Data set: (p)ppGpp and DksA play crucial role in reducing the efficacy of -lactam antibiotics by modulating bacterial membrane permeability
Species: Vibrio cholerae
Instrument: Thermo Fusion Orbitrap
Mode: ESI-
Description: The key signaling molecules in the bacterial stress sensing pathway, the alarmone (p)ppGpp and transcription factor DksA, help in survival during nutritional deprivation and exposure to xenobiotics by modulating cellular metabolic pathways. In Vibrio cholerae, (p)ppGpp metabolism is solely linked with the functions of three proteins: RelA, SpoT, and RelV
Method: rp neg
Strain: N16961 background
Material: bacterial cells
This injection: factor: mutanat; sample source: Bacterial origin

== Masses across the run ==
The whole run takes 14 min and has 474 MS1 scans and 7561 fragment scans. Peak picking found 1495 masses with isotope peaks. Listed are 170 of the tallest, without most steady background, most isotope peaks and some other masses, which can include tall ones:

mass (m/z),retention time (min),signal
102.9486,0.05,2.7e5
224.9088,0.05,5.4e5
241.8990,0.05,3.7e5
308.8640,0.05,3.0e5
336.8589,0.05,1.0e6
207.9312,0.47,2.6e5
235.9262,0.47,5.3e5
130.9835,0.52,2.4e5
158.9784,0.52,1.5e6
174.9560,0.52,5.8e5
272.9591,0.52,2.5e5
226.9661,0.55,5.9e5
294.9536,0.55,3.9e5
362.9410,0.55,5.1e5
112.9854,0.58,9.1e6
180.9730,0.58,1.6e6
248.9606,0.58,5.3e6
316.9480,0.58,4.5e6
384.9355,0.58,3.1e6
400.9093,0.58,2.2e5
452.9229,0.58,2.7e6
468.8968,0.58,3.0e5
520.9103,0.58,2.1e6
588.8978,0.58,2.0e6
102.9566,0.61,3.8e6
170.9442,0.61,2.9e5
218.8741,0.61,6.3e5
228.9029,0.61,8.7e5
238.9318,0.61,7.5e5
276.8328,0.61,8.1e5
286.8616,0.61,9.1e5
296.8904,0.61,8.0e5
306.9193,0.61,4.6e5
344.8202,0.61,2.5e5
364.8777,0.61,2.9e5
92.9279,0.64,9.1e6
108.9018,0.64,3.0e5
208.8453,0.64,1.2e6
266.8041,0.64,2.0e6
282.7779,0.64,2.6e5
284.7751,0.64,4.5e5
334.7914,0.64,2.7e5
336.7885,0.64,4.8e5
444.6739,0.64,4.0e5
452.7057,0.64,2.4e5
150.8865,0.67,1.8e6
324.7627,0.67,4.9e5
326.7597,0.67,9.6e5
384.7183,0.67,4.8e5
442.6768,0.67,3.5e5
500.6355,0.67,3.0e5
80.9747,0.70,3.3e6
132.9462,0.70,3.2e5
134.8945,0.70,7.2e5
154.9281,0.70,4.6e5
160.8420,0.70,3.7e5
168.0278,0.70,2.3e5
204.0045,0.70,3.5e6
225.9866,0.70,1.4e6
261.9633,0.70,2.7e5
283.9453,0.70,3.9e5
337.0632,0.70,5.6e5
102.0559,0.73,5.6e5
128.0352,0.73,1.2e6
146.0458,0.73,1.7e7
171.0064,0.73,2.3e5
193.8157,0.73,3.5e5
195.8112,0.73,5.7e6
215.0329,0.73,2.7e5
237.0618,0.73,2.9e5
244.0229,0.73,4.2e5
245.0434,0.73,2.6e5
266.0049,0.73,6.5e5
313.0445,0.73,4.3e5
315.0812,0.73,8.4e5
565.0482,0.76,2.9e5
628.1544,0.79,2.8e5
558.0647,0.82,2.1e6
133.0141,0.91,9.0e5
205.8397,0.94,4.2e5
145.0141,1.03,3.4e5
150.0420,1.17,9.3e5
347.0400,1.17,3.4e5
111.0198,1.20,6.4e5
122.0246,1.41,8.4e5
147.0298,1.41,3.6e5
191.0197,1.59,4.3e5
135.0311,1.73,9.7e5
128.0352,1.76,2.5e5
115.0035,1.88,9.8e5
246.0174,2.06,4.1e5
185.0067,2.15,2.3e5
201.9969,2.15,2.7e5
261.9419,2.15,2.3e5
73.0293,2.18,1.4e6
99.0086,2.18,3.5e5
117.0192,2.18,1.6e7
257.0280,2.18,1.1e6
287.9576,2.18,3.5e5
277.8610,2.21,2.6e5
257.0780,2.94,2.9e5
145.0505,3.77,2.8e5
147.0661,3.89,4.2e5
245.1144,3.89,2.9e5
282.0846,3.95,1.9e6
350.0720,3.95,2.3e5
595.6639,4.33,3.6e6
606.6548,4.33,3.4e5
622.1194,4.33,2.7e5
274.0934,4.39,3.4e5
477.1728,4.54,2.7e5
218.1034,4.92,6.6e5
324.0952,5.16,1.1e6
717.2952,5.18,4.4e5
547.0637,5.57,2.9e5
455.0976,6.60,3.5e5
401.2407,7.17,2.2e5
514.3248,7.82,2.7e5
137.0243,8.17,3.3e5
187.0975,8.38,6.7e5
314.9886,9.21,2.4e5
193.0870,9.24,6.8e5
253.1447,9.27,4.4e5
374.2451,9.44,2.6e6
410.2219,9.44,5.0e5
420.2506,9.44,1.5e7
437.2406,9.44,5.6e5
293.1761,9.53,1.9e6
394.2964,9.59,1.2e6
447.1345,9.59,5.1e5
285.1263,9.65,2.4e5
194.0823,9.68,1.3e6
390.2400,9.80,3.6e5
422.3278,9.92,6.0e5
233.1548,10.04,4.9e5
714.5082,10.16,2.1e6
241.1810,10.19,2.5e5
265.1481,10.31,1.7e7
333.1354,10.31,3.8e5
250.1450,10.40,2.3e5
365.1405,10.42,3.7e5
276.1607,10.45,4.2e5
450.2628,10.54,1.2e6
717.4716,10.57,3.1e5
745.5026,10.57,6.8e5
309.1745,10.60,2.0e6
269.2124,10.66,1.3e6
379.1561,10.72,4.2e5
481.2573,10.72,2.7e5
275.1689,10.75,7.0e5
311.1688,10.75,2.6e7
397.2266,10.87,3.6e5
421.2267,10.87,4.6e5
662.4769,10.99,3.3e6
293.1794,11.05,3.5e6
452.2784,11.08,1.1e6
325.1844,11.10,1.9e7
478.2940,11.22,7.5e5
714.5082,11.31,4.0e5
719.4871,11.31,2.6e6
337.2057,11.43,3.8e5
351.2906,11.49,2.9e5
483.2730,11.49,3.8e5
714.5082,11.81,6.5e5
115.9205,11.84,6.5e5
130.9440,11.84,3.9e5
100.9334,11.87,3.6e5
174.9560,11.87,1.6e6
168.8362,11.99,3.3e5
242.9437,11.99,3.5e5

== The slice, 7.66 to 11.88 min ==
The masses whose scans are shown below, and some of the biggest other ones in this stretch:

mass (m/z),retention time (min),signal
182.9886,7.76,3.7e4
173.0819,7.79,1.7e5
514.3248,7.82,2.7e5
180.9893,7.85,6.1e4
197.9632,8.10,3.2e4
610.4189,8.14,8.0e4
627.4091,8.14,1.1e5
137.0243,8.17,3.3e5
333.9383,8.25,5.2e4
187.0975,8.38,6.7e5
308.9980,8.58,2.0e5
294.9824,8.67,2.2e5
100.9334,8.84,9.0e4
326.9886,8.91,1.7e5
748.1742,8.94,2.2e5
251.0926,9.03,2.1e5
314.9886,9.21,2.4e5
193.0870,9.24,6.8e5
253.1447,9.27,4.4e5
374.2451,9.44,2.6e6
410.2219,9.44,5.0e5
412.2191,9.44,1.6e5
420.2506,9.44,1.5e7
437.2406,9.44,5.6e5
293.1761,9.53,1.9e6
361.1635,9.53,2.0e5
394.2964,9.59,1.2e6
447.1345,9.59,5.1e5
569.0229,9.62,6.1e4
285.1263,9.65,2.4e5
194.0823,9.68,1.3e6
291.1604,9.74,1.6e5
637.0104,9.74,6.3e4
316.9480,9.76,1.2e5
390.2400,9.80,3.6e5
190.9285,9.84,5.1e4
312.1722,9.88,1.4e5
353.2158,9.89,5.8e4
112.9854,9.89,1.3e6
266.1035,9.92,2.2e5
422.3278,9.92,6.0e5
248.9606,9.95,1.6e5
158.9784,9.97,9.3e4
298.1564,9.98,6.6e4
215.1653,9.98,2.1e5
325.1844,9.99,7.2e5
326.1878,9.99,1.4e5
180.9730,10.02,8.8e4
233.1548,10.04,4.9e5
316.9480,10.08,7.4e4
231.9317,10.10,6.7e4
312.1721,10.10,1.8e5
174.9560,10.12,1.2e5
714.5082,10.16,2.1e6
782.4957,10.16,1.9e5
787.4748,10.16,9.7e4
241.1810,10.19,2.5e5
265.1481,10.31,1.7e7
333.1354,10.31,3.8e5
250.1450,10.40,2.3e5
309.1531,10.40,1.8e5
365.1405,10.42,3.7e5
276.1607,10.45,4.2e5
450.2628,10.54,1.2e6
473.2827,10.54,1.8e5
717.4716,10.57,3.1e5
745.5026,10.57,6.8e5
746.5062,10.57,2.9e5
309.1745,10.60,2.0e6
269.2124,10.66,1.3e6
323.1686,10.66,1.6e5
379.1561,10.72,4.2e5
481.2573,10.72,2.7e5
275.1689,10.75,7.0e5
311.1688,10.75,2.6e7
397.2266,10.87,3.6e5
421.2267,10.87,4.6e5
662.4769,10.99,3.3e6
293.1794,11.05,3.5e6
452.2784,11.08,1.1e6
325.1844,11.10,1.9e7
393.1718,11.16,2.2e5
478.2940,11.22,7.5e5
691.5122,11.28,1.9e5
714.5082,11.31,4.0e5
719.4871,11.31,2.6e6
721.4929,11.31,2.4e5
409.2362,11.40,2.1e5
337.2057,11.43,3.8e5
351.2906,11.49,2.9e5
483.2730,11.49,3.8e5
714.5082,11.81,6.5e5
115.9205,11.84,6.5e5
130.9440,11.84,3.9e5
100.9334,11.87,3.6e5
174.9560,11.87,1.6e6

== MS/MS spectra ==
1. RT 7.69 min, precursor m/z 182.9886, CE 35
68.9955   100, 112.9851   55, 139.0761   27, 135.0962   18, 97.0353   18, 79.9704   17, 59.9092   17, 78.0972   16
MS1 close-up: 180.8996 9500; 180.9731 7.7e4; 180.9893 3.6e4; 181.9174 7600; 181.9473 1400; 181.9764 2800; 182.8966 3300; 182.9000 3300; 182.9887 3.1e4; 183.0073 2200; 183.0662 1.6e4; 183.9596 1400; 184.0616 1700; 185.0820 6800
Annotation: Ion formula C3HF6O2-; adduct and structure open. This scan alone may not settle the call. (p = 0.93).
Annotated peaks:
112.9851 = C2F3O2-
68.9955 = CF3-

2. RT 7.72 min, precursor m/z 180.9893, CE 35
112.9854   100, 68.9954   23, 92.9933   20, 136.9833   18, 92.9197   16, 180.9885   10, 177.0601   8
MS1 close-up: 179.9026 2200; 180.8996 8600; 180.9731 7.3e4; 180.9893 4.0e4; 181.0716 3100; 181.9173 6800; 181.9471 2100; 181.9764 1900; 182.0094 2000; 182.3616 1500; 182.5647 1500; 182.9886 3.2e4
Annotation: Likely inorganic or metal-containing ion. (p = 0.80) The spectrum may be mixed.

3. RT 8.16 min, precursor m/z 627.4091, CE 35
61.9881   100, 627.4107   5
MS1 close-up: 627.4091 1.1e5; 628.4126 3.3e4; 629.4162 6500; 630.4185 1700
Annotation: No formula scored well. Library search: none.

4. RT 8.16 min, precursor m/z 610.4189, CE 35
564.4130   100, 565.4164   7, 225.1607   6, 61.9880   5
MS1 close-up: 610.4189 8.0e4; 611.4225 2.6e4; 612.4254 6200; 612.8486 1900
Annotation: Tentative composition C31H56N5O7-. (p = 0.80).
Annotated peaks:
564.4130 = C30H54N5O5-
225.1607 = C12H21N2O2-

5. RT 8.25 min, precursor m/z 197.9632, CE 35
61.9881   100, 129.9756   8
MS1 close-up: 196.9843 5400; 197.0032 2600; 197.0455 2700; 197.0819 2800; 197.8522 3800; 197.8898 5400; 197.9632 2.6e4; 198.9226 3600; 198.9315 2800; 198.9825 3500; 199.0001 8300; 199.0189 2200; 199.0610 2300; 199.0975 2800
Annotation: Ranked ion formulas (unconfirmed): C3H5NO5PS- 0.18. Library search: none.

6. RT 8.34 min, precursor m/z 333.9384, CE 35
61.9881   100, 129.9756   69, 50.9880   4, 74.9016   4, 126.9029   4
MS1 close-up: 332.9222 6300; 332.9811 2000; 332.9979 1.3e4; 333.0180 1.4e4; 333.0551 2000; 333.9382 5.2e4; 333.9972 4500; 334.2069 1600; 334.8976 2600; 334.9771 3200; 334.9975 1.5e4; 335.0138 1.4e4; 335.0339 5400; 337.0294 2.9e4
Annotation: Likely salt cluster ion: C4NO7F6Na2-. (p = 0.96)

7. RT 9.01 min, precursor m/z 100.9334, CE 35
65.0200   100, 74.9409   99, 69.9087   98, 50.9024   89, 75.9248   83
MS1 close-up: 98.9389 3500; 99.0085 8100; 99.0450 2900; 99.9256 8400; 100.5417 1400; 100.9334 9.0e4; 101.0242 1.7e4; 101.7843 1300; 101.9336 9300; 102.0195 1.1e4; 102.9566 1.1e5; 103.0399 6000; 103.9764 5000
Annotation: Likely inorganic or metal-containing ion. (p = 0.65)

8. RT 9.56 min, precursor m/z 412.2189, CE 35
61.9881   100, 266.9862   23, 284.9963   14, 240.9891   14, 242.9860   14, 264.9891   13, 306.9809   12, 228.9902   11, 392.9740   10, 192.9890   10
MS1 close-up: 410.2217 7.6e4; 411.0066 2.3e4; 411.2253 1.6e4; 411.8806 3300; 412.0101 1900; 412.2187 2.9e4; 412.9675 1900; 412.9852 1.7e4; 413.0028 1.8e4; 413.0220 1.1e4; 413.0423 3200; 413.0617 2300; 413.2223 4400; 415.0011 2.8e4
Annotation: Ranked ion formulas (unconfirmed): C17H34NO10- 0.36. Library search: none.

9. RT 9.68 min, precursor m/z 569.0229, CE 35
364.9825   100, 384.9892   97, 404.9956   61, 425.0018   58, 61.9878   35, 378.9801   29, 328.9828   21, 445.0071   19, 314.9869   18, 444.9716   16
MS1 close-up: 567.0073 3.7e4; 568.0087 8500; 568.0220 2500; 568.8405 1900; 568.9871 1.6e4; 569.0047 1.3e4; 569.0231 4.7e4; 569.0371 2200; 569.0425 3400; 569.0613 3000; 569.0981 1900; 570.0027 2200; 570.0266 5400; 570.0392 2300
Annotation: Likely inorganic or metal-containing ion. (p = 0.65)

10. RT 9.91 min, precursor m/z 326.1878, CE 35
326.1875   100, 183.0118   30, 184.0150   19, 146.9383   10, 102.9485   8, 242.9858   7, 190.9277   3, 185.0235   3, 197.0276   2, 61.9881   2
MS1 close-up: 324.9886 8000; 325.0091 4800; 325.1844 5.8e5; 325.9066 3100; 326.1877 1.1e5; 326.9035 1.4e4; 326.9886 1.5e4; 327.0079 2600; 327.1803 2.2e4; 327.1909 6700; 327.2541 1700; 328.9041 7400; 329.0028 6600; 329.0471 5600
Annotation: Ion formula C18H29O3S-; adduct and structure open. The selected precursor is its M+1 isotope peak.

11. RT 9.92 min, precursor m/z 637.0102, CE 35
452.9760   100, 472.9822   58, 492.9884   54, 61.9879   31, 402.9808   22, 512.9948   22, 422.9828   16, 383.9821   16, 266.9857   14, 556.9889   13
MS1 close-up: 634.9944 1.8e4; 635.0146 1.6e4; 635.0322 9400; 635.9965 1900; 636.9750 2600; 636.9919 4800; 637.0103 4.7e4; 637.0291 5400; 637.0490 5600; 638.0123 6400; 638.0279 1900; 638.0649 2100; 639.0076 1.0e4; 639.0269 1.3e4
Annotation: Likely inorganic or metal-containing ion. (p = 0.80)

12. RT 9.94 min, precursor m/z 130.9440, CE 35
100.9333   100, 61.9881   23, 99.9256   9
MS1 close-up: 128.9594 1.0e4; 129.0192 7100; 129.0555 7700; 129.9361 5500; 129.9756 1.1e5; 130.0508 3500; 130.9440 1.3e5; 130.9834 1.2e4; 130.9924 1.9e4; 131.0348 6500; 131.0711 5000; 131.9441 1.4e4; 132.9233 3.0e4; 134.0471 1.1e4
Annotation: Likely inorganic or metal-containing ion. (p = 0.80)

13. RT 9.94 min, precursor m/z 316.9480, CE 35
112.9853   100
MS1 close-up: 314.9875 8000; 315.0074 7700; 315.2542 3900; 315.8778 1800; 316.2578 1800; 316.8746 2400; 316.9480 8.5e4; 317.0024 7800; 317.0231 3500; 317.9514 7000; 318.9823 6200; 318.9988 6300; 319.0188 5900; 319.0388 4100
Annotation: Likely inorganic or metal-containing ion. (p = 0.80)

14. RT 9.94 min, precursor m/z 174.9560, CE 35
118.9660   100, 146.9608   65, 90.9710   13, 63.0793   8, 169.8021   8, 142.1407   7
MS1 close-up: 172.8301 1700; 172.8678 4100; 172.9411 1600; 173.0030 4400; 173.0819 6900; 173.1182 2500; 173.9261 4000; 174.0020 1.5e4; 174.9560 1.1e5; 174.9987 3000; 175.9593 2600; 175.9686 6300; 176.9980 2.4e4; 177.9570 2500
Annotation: Likely calcium adduct ion: CaC3H3O6-. (p = 0.89)

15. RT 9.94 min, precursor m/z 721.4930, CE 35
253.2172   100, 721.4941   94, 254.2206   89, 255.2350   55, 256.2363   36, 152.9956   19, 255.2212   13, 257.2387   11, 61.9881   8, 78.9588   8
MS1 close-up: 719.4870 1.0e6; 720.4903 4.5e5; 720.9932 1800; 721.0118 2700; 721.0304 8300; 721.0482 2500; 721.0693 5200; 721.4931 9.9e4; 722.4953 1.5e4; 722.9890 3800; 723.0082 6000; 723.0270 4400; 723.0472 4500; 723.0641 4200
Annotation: Ion formula C38H72O10P-; adduct and structure open. The selected precursor is its M+2 isotope peak.

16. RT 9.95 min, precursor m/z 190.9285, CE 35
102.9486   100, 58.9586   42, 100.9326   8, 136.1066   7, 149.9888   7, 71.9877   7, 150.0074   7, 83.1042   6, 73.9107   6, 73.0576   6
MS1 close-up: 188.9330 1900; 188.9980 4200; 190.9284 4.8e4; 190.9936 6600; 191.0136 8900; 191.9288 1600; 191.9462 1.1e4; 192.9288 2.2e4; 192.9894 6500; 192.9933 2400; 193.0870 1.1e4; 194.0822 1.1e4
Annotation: Likely inorganic or metal-containing ion. (p = 0.80)

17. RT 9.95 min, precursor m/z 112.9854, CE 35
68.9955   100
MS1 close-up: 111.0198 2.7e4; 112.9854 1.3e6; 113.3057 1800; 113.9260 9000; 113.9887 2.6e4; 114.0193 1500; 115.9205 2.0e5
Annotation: Likely Trifluoroacetic acid, O=C(O)C(F)(F)F (C2HF3O2, [M-H]-). (p = 0.81). Class: Carboxylic acids and derivatives.
Annotated peaks:
68.9955 = CF3-
Chance of each structure for C2HF3O2 [M-H]-:
81% Trifluoroacetic acid, O=C(O)C(F)(F)F
19% other

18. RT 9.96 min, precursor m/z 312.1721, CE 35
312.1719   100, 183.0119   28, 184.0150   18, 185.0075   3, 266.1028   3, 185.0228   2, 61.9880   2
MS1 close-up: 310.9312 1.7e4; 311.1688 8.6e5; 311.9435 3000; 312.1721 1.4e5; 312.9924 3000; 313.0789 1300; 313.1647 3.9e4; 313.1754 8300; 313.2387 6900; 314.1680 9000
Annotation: C17H27O3S-; most likely C17H28O3S as [M-H]-. No structure assigned. (p = 0.93) Class: Benzene and substituted derivatives. The selected precursor is its M+1 isotope peak.

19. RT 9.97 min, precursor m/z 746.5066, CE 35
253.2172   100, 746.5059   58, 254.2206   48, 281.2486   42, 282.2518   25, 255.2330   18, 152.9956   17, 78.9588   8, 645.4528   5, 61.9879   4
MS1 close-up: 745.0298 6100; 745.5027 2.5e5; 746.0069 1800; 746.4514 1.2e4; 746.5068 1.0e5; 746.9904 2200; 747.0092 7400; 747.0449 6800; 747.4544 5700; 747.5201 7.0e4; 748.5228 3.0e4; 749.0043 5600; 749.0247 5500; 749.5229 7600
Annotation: Tentative composition C40H74O10P-.

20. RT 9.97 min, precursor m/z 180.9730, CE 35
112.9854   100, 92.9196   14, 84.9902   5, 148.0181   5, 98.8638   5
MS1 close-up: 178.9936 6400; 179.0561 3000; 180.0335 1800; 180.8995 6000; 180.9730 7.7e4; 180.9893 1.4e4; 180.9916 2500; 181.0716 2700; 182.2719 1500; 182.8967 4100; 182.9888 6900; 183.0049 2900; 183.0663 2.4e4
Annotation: [M-H+HCOONa]- of C2HF3O2; best candidate, uncertain: Trifluoroacetic acid, O=C(O)C(F)(F)F. This ion alone may not settle the call. (p = 0.65).
Annotated peaks:
112.9854 = C2F3O2-
84.9902 = CF3O-

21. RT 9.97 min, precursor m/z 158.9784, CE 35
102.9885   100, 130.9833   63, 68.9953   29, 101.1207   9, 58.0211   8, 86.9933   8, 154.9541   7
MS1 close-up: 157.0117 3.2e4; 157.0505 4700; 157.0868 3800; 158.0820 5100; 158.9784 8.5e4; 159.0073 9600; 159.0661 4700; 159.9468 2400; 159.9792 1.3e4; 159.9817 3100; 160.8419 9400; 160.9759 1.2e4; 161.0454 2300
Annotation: Likely magnesium adduct ion: MgC3H3O6-. This scan alone may not settle the call. (p = 0.84)

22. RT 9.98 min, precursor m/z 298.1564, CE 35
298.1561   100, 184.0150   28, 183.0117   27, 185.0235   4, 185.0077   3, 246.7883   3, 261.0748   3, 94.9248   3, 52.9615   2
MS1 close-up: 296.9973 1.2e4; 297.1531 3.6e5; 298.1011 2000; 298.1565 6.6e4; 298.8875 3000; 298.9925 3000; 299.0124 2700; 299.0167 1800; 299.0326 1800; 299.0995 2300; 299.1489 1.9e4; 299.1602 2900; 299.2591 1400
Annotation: Ion formula C16H25O3S-; adduct and structure open. The selected precursor is its M+1 isotope peak.

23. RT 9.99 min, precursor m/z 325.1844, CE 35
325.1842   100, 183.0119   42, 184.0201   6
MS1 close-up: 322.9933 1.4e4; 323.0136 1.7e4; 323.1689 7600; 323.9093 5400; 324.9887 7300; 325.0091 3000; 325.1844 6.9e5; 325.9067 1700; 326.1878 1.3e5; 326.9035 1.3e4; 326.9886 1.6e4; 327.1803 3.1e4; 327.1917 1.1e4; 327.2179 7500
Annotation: Tentatively 4-dodecan-6-ylbenzenesulfonic acid, CCCCCCC(CCCCC)c1ccc(S(=O)(=O)O)cc1 or a related isomer (C18H30O3S, [M-H]-). (p = 0.52). Class: Benzene and substituted derivatives.
Annotated peaks:
325.1842 = C18H29O3S- precursor
184.0201 = C8H8O3S-•
183.0119 = C8H7O3S-

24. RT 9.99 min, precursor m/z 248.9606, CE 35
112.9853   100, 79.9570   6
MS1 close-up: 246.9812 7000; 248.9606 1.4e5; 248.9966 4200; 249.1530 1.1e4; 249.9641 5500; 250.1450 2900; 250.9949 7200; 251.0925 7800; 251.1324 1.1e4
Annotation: Likely inorganic or metal-containing ion. This scan alone may not settle the call. (p = 0.78)

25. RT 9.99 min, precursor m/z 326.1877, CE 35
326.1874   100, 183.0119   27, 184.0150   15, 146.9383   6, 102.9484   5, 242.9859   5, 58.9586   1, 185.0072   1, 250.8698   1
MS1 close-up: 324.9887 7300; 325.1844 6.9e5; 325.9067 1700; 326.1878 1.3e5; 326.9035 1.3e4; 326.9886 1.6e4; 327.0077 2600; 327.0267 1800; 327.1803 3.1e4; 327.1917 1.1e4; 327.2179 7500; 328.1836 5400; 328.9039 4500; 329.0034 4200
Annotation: Ion formula C18H29O3S-; adduct and structure open. The selected precursor is its M+1 isotope peak.

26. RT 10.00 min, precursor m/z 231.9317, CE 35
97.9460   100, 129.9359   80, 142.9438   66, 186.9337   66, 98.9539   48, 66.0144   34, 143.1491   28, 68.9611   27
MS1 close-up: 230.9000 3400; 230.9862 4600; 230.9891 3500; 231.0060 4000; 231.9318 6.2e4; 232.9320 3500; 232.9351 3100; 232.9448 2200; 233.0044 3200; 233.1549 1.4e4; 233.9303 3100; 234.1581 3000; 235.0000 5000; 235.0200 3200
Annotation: Likely inorganic or metal-containing ion. (p = 0.80)

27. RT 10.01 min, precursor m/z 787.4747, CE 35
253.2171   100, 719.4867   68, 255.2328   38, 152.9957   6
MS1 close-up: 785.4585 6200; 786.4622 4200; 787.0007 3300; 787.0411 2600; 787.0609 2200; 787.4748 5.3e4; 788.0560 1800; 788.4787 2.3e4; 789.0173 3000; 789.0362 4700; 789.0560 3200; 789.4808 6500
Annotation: Tentative composition C39H73NaO12P-.
Annotated peaks:
719.4867 = C38H72O10P-
255.2328 = C16H31O2-
253.2171 = C16H29O2-

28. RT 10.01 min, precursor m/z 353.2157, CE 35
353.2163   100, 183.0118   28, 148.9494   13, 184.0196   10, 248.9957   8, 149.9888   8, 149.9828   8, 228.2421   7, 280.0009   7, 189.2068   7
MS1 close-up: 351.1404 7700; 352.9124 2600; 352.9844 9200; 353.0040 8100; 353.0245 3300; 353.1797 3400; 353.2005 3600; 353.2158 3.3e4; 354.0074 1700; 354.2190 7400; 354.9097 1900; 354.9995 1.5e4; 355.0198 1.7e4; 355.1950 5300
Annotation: Ion formula C20H33O3S-; adduct and structure open. This scan alone may not settle the call.

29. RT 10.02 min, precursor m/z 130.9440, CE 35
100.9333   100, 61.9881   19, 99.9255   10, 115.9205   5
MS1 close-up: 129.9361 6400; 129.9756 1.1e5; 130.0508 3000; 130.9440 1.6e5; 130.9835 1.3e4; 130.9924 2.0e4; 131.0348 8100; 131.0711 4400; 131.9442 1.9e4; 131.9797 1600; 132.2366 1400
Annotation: Likely inorganic or metal-containing ion. (p = 0.80)

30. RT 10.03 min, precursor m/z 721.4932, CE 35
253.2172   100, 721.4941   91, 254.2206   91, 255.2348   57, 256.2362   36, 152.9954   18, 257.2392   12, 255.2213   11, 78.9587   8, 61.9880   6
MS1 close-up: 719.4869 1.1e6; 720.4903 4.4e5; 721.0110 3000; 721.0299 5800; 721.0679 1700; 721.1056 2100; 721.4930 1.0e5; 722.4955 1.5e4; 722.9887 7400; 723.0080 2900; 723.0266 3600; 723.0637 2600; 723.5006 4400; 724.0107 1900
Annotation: Ion formula C38H72O10P-; adduct and structure open. The selected precursor is its M+2 isotope peak.

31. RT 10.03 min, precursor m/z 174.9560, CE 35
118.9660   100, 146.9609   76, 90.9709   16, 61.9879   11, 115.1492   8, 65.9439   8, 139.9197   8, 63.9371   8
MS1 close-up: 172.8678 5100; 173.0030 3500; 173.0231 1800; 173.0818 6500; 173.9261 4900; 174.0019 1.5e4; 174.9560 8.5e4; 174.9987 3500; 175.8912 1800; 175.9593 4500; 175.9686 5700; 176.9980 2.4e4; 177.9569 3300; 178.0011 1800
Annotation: Likely calcium adduct ion: CaC3H3O6-. (p = 0.89)

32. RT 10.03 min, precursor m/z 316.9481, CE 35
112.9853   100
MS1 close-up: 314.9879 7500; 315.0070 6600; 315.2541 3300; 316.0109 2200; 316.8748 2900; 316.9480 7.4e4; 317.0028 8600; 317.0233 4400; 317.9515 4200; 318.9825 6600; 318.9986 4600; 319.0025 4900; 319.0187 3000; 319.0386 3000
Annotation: Likely inorganic or metal-containing ion. (p = 0.80)

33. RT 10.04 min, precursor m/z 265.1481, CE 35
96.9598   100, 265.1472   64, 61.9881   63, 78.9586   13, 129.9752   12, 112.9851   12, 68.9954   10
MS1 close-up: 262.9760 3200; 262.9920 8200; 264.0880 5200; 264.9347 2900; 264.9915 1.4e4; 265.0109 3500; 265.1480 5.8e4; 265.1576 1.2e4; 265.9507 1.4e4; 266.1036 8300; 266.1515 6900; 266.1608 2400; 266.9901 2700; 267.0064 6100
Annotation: Ion formula C12H25O4S-; adduct and structure open.

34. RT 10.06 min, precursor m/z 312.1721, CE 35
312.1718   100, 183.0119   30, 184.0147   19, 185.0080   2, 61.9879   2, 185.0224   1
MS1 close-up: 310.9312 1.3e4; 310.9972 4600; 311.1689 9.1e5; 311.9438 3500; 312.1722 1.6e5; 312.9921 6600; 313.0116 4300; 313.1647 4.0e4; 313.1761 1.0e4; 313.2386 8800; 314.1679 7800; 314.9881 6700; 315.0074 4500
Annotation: C17H27O3S-; most likely C17H28O3S as [M-H]-. No structure assigned. (p = 0.93) Class: Benzene and substituted derivatives. The selected precursor is its M+1 isotope peak.

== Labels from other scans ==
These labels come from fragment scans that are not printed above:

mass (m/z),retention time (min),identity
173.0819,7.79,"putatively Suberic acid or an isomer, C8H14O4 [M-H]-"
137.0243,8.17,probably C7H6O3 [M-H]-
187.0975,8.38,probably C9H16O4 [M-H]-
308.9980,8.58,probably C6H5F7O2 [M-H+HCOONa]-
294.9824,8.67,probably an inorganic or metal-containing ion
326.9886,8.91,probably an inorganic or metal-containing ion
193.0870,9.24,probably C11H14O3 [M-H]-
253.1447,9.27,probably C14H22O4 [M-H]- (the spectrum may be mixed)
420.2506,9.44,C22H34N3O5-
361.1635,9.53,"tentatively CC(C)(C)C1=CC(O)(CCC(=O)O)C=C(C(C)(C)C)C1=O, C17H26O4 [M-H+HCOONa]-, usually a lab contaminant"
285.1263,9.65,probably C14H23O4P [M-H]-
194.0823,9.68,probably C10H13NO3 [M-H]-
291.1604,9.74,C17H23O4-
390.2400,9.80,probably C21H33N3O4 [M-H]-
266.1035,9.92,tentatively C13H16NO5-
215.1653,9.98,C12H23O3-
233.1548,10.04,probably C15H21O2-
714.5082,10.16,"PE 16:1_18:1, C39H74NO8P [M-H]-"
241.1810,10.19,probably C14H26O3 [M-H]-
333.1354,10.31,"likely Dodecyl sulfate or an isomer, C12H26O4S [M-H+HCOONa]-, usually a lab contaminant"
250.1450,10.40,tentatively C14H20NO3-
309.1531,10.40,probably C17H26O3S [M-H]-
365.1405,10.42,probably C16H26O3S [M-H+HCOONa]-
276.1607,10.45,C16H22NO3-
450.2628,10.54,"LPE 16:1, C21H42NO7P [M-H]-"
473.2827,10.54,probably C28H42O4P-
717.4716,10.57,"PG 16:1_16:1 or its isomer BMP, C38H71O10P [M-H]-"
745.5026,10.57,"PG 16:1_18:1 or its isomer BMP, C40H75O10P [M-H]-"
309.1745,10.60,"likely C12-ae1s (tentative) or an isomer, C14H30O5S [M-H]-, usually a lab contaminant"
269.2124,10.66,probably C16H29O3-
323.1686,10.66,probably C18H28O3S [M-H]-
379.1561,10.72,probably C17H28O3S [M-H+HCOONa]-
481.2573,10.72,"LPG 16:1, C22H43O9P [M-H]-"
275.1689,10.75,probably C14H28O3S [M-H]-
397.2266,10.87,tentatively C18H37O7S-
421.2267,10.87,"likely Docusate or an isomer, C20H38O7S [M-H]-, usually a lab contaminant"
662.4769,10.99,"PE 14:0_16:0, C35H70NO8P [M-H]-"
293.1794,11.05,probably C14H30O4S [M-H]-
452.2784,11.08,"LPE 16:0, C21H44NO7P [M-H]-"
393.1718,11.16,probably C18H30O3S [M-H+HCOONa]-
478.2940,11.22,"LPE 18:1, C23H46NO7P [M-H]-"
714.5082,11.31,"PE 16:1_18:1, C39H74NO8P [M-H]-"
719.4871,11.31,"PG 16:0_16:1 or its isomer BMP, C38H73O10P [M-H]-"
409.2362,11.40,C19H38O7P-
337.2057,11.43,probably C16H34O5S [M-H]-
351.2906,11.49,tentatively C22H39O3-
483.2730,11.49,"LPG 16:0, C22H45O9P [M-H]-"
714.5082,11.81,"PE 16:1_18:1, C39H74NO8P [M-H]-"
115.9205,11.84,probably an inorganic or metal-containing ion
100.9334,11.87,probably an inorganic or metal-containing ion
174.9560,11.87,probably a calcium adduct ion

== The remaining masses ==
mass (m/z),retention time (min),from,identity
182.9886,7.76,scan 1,probably C3HF6O2-
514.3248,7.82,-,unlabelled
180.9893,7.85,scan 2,probably an inorganic or metal-containing ion
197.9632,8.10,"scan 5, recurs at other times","unlabelled (perhaps background, or a peak's tail)"
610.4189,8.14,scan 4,tentatively C31H56N5O7-
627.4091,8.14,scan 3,unlabelled
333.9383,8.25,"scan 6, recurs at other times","probably a salt cluster ion (perhaps background, or a peak's tail)"
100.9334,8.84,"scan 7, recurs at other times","probably an inorganic or metal-containing ion (perhaps background, or a peak's tail)"
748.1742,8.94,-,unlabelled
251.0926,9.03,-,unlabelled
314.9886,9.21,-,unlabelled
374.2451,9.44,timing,probably [M-H]- of the molecule that gives 420.2506 (C21H33N3O3)
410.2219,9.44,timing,probably [M+Cl]- of the molecule that gives 420.2506 (C21H33N3O3)
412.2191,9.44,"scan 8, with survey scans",probably an isotope peak of 410.2219
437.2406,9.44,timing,probably [M+NO3]- of the molecule that gives 420.2506 (C21H33N3O3)
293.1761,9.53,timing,"probably [M-H]- of the molecule that gives 361.1635 (tentatively CC(C)(C)C1=CC(O)(CCC(=O)O)C=C(C(C)(C)C)C1=O), usually a lab contaminant"
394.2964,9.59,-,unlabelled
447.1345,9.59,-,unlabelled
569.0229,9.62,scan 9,probably an inorganic or metal-containing ion
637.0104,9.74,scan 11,probably an inorganic or metal-containing ion
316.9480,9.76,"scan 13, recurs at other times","probably an inorganic or metal-containing ion (perhaps background, or a peak's tail)"
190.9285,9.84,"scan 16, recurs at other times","probably an inorganic or metal-containing ion (perhaps background, or a peak's tail)"
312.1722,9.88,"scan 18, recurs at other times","perhaps an isotope peak of C17H27O3S- (perhaps background, or a peak's tail)"
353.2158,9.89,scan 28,probably C20H33O3S-
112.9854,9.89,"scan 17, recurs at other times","likely Trifluoroacetic acid, C2HF3O2 [M-H]-, usually a lab contaminant (perhaps background, or a peak's tail)"
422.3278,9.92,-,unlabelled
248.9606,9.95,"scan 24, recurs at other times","probably an inorganic or metal-containing ion (perhaps background, or a peak's tail)"
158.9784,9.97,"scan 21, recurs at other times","probably a magnesium adduct ion (perhaps background, or a peak's tail)"
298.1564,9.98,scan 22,perhaps an isotope peak of C16H25O3S-
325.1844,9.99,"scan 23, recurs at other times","tentatively 4-dodecan-6-ylbenzenesulfonic acid or an isomer, C18H30O3S [M-H]-, usually a lab contaminant (perhaps background, or a peak's tail)"
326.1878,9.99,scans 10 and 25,perhaps an isotope peak of C18H29O3S-
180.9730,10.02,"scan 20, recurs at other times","tentatively Trifluoroacetic acid, C2HF3O2 [M-H+HCOONa]-, usually a lab contaminant (perhaps background, or a peak's tail)"
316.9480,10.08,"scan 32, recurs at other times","probably an inorganic or metal-containing ion (perhaps background, or a peak's tail)"
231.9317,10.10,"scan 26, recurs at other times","probably an inorganic or metal-containing ion (perhaps background, or a peak's tail)"
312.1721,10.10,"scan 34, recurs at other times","perhaps an isotope peak of C17H27O3S- (perhaps background, or a peak's tail)"
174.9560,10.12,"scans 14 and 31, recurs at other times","probably a calcium adduct ion (perhaps background, or a peak's tail)"
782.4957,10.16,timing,probably [M-H+HCOONa]- of the molecule that gives 714.5082 (PE 16:1_18:1)
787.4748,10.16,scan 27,tentatively C39H73NaO12P-
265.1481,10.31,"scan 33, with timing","probably [M-H]- of the molecule that gives 333.1354 (likely Dodecyl sulfate or an isomer), usually a lab contaminant"
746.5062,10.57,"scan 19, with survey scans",probably an isotope peak of 745.5026
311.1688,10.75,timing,probably [M-H]- of the molecule that gives 379.1561 (C17H28O3S)
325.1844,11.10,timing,probably [M-H]- of the molecule that gives 393.1718 (C18H30O3S)
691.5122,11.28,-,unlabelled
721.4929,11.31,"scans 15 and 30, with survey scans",probably an isotope peak of 719.4871
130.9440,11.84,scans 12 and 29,probably an inorganic or metal-containing ion

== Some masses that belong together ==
- At 9.44 min, 4 masses probably come from one molecule, C21H33N3O3: 420.2506 [M+HCOO]-, 374.2451 [M-H]-, 410.2219 [M+Cl]- and 437.2406 [M+NO3]-.
- At 9.53 min, 2 masses probably come from one molecule, tentatively CC(C)(C)C1=CC(O)(CCC(=O)O)C=C(C(C)(C)C)C1=O (C17H26O4), usually a lab contaminant: 361.1635 [M-H+HCOONa]- and 293.1761 [M-H]-.
- At 10.16 min, 2 masses probably come from one molecule, PE 16:1_18:1 (C39H74NO8P): 714.5082 [M-H]- and 782.4957 [M-H+HCOONa]-.
- At 10.31 min, 2 masses probably come from one molecule, likely Dodecyl sulfate or an isomer (C12H26O4S), usually a lab contaminant: 333.1354 [M-H+HCOONa]- and 265.1481 [M-H]-.
- At 10.72 min, 2 masses probably come from one molecule, C17H28O3S: 379.1561 [M-H+HCOONa]- and 311.1688 [M-H]-.
- At 11.16 min, 2 masses probably come from one molecule, C18H30O3S: 393.1718 [M-H+HCOONa]- and 325.1844 [M-H]-.